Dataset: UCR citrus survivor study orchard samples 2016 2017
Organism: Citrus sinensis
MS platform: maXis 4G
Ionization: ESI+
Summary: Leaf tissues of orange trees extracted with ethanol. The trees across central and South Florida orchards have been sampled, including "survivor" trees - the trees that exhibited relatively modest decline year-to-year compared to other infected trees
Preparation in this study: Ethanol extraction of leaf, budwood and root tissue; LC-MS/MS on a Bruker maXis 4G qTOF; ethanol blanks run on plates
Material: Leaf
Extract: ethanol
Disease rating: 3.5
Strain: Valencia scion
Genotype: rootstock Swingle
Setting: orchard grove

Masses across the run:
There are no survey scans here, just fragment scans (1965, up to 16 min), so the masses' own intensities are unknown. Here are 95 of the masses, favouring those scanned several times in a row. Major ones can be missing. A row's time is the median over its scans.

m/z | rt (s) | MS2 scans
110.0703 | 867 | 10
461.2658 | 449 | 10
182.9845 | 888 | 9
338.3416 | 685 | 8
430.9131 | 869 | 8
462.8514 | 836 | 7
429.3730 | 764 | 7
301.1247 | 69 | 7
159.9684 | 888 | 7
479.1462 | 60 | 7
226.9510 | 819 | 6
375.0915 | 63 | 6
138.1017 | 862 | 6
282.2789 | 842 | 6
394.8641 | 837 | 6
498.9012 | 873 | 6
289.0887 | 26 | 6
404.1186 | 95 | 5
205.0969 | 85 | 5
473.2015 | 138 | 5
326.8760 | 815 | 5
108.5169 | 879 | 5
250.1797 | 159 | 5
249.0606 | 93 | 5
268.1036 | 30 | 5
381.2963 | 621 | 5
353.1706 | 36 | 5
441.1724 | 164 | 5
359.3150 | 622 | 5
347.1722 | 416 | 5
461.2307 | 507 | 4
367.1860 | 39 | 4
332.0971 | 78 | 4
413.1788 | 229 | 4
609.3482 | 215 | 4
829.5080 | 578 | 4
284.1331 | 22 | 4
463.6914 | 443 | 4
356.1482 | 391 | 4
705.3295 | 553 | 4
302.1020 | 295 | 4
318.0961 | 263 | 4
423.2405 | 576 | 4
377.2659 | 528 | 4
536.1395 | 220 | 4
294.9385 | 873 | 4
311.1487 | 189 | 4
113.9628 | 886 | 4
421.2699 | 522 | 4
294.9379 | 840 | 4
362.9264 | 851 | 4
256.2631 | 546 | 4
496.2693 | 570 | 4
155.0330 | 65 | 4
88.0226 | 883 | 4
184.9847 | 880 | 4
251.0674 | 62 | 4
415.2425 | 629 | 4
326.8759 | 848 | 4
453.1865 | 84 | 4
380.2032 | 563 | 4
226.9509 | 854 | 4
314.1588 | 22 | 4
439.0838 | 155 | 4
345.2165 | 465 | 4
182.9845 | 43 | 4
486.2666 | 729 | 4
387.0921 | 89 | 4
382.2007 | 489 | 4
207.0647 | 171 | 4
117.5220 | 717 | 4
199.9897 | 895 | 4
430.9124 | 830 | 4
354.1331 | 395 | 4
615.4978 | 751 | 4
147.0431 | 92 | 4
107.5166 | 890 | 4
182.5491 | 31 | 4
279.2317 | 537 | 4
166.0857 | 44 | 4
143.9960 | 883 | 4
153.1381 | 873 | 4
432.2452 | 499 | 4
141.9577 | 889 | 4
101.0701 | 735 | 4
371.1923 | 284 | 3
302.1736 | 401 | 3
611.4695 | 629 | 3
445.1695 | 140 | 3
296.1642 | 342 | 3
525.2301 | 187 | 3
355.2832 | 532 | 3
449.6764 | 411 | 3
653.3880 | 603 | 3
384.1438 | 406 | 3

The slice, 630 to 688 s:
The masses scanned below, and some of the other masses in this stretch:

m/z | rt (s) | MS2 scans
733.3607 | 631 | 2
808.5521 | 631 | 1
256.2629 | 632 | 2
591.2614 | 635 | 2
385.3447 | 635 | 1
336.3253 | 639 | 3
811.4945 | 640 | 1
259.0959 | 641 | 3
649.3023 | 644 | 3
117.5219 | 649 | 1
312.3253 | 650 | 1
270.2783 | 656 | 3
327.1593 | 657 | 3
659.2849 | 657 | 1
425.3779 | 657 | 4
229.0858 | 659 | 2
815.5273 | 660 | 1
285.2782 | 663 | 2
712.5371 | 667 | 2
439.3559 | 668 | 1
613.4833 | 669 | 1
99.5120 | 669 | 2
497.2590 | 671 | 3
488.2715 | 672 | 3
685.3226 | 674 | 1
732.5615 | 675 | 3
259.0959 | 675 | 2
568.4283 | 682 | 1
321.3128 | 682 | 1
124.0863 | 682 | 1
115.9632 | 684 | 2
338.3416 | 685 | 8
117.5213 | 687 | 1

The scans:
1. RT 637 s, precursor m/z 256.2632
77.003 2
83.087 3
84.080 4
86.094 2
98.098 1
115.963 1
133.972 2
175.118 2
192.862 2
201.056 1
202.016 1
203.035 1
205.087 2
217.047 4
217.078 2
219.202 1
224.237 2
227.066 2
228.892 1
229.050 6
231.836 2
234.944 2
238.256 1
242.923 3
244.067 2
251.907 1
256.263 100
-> Ion formula probably C16H34NO+.

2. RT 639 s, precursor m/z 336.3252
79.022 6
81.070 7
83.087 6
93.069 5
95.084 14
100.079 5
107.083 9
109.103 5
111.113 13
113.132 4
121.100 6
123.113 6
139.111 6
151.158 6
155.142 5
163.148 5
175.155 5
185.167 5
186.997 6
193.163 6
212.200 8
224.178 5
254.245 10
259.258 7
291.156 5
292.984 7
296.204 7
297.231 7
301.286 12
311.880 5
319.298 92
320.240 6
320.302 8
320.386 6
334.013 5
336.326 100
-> Ion formula probably C22H42NO+. (p = 0.59).
Annotated peaks:
81.070: C6H9+
83.087: C6H11+
93.069: C7H9+
95.084: C7H11+
113.132: C8H17+
121.100: C9H13+
139.111: C9H15O+
155.142: C10H19O+
163.148: C12H19+
212.200: C13H26NO+
254.245: C16H32NO+
301.286: C22H37+
319.298: C22H39O+
336.326: precursor

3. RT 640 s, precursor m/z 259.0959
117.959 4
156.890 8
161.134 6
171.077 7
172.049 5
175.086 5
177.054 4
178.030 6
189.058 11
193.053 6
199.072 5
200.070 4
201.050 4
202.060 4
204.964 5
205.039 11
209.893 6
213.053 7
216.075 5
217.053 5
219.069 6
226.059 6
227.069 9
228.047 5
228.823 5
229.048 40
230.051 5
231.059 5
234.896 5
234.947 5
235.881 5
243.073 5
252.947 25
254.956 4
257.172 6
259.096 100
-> Ion formula probably C15H15O4+.

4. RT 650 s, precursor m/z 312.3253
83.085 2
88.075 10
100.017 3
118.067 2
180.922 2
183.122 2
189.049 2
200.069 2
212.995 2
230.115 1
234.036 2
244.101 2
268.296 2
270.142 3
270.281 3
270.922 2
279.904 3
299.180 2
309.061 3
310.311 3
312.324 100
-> Ion formula probably C20H42NO+.

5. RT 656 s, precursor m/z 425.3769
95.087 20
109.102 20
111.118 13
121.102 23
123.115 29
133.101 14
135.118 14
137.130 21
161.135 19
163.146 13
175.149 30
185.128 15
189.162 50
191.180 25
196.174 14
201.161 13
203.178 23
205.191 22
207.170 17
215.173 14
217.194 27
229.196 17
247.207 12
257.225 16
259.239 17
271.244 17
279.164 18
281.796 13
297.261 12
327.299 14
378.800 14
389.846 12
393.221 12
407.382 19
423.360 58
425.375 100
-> Ion formula C30H49O+; adduct and structure open.

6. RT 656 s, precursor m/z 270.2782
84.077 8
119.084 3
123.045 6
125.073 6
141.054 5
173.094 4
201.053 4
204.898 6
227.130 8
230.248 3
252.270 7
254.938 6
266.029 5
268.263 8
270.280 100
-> Ion formula probably C17H36NO+. This scan alone may not settle the call.

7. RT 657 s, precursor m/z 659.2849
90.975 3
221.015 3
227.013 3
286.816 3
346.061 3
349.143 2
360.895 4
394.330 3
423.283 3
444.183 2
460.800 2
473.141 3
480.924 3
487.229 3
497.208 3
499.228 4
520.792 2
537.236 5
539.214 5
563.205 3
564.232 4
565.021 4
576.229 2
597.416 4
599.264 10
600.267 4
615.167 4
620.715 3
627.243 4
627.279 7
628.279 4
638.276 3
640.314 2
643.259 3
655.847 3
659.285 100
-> Ion formula probably C37H40N4NaO6+. This ion alone may not settle the call.

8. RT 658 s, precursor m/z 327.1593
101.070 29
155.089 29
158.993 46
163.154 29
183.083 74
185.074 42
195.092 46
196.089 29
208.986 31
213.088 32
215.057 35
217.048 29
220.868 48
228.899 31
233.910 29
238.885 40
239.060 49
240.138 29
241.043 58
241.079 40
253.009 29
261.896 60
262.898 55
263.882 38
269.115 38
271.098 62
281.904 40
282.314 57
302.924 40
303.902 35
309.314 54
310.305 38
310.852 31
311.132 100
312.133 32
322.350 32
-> Losses from the precursor: C4H8 to 271.098. Low-mass fragments fit 163.154 C6H19N4O+, 101.070 C4H9N2O+.

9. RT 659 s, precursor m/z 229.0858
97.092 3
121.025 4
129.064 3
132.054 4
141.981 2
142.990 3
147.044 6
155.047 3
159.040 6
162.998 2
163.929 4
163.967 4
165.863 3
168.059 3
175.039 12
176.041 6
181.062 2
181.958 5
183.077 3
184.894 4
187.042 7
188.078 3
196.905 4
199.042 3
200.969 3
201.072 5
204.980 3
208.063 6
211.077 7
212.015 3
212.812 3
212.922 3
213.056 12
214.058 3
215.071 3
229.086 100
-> Ion formula C14H13O3+; adduct and structure open.

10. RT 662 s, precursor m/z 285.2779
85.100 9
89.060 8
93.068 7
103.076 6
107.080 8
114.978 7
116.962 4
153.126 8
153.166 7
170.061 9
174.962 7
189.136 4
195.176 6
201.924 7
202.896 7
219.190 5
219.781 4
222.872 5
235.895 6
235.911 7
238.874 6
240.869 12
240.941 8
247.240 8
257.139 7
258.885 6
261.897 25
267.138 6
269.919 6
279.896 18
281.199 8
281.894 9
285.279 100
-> Ion formula probably C18H37O2+. This scan alone may not settle the call.

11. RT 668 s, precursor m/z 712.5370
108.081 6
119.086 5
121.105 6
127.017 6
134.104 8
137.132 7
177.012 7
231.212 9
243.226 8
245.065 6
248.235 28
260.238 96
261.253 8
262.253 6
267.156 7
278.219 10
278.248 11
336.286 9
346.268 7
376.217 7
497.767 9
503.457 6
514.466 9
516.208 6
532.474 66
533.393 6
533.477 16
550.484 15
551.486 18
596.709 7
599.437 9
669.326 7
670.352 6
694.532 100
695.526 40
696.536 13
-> Ion formula C40H74NO9+; adduct and structure open. (p = 0.95). Class: Sphingolipids.
Annotated peaks:
108.081: C7H10N+
119.086: C9H11+
137.132: C10H17+
231.212: C17H27+
245.065: C10H13O7+
260.238: C18H30N+
262.253: C18H32N+
267.156: C15H23O4+
278.248: C18H32NO+
503.457: C37H59+
532.474: C34H62NO3+
550.484: C34H64NO4+
551.486: C38H63O2+

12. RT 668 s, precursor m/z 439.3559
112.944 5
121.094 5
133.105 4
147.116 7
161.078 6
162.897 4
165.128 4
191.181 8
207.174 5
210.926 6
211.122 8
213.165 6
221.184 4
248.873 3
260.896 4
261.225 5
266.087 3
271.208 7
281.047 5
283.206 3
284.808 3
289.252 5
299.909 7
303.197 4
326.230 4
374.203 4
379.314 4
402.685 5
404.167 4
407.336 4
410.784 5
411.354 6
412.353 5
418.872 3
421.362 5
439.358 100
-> Ion formula probably C30H47O2+.

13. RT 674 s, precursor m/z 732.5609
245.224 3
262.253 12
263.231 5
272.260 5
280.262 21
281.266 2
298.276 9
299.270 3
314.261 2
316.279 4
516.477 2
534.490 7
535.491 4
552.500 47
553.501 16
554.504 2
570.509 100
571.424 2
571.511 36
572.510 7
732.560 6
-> Ion C40H78NO10+, likely [M+H]+ of C40H77NO10; structure open. (p = 0.98). Class: Sphingolipids.
Annotated peaks:
262.253: C18H32N+
272.260: C16H34NO2+
280.262: C18H34NO+
298.276: C18H36NO2+
534.490: C34H64NO3+
535.491: C38H63O+
552.500: C34H66NO4+
570.509: C34H68NO5+
732.560: precursor

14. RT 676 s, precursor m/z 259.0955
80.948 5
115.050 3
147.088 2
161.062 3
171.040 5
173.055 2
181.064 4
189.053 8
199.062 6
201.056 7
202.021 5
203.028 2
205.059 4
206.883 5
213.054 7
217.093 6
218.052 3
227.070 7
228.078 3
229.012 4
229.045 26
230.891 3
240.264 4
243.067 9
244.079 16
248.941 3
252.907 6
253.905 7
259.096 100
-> Ion formula C15H15O4+; adduct and structure open.

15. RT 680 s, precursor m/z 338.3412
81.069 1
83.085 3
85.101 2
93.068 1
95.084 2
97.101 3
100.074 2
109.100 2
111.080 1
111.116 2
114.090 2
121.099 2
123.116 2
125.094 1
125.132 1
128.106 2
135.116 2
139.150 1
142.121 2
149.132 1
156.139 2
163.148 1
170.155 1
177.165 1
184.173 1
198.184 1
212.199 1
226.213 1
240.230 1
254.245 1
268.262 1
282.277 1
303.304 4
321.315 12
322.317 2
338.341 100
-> Lipid FA 22:1 amide (C22H43NO, [M+H]+), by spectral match. Double-bond position and branching are not determined. Belongs to fatty acid amide.
Annotated peaks:
81.069: C6H9+
83.085: C6H11+
85.101: C6H13+
97.101: C7H13+
100.074: C5H10NO+
109.100: C8H13+
111.080: C7H11O+
111.116: C8H15+
114.090: C6H12NO+
123.116: C9H15+
125.094: C8H13O+
125.132: C9H17+
128.106: C7H14NO+
135.116: C10H15+
142.121: C8H16NO+
149.132: C11H17+
156.139: C9H18NO+
163.148: C12H19+
170.155: C10H20NO+
177.165: C13H21+
198.184: C12H24NO+
212.199: C13H26NO+
268.262: C17H34NO+
282.277: C18H36NO+
303.304: C22H39+
321.315: C22H41O+
338.341: precursor

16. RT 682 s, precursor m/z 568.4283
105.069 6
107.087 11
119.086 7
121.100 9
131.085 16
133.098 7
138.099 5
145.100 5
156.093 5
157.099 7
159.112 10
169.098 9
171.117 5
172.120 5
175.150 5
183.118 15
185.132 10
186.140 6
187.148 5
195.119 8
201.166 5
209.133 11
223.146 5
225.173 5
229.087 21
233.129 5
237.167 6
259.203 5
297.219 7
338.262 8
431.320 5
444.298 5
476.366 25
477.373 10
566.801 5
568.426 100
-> Low-mass fragments fit 171.117 C13H15+, 131.085 C10H11+, 119.086 C9H11+.

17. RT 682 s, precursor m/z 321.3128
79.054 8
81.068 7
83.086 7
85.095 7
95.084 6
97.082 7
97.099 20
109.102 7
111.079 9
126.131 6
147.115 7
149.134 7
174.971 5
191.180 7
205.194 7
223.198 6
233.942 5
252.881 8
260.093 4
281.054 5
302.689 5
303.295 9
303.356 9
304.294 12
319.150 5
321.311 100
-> Elutes with scan 15, and the two masses fit one molecule, C22H43NO, as [M+H]+ there and [M+H-NH3]+ here. Going by this scan only: Low-mass fragments fit 109.102 C8H13+, 83.086 C6H11+, 79.054 C6H7+.

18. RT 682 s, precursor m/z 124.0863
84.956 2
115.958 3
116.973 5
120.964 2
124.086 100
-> Ion formula C6H10N3+; adduct and structure open. This scan alone may not settle the call.

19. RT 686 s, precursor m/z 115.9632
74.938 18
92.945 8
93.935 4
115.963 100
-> Likely inorganic or metal-containing ion. This scan alone may not settle the call. (p = 0.71)

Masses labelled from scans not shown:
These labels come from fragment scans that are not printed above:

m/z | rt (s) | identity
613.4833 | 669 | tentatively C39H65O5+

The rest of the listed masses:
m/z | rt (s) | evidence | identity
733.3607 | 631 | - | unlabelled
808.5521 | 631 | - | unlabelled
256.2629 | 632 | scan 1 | tentatively C16H34NO+
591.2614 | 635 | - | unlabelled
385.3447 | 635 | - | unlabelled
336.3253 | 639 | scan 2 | tentatively C22H42NO+
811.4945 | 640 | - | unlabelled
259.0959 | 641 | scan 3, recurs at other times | tentatively C15H15O4+ (perhaps background, or a peak's tail)
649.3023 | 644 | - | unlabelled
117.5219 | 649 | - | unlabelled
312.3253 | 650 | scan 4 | tentatively C20H42NO+
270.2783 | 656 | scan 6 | tentatively C17H36NO+
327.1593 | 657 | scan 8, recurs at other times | unlabelled (perhaps background, or a peak's tail)
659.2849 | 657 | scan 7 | tentatively C37H40N4NaO6+
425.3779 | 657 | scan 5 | probably C30H49O+
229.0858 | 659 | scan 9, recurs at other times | probably C14H13O3+ (perhaps background, or a peak's tail)
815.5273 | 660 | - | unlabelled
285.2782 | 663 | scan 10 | tentatively C18H37O2+
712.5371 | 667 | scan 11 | C40H74NO9+
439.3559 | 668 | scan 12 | tentatively C30H47O2+
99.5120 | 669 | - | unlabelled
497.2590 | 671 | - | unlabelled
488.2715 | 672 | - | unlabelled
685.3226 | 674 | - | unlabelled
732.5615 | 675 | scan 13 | probably C40H77NO10 [M+H]+
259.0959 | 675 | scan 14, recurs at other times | probably C15H15O4+ (perhaps background, or a peak's tail)
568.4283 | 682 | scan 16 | unlabelled
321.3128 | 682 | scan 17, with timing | probably [M+H-NH3]+ of the molecule that gives 338.3416 (putatively FA 22:1 amide), usually a lab contaminant
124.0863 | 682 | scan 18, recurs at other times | probably C6H10N3+ (perhaps background, or a peak's tail)
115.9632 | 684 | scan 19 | probably an inorganic or metal-containing ion
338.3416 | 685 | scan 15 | putatively FA 22:1 amide, C22H43NO [M+H]+, usually a lab contaminant
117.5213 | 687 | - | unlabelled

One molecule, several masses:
- At 685 s, 2 masses probably come from one molecule, putatively FA 22:1 amide (C22H43NO), usually a lab contaminant: 338.3416 [M+H]+ and 321.3128 [M+H-NH3]+.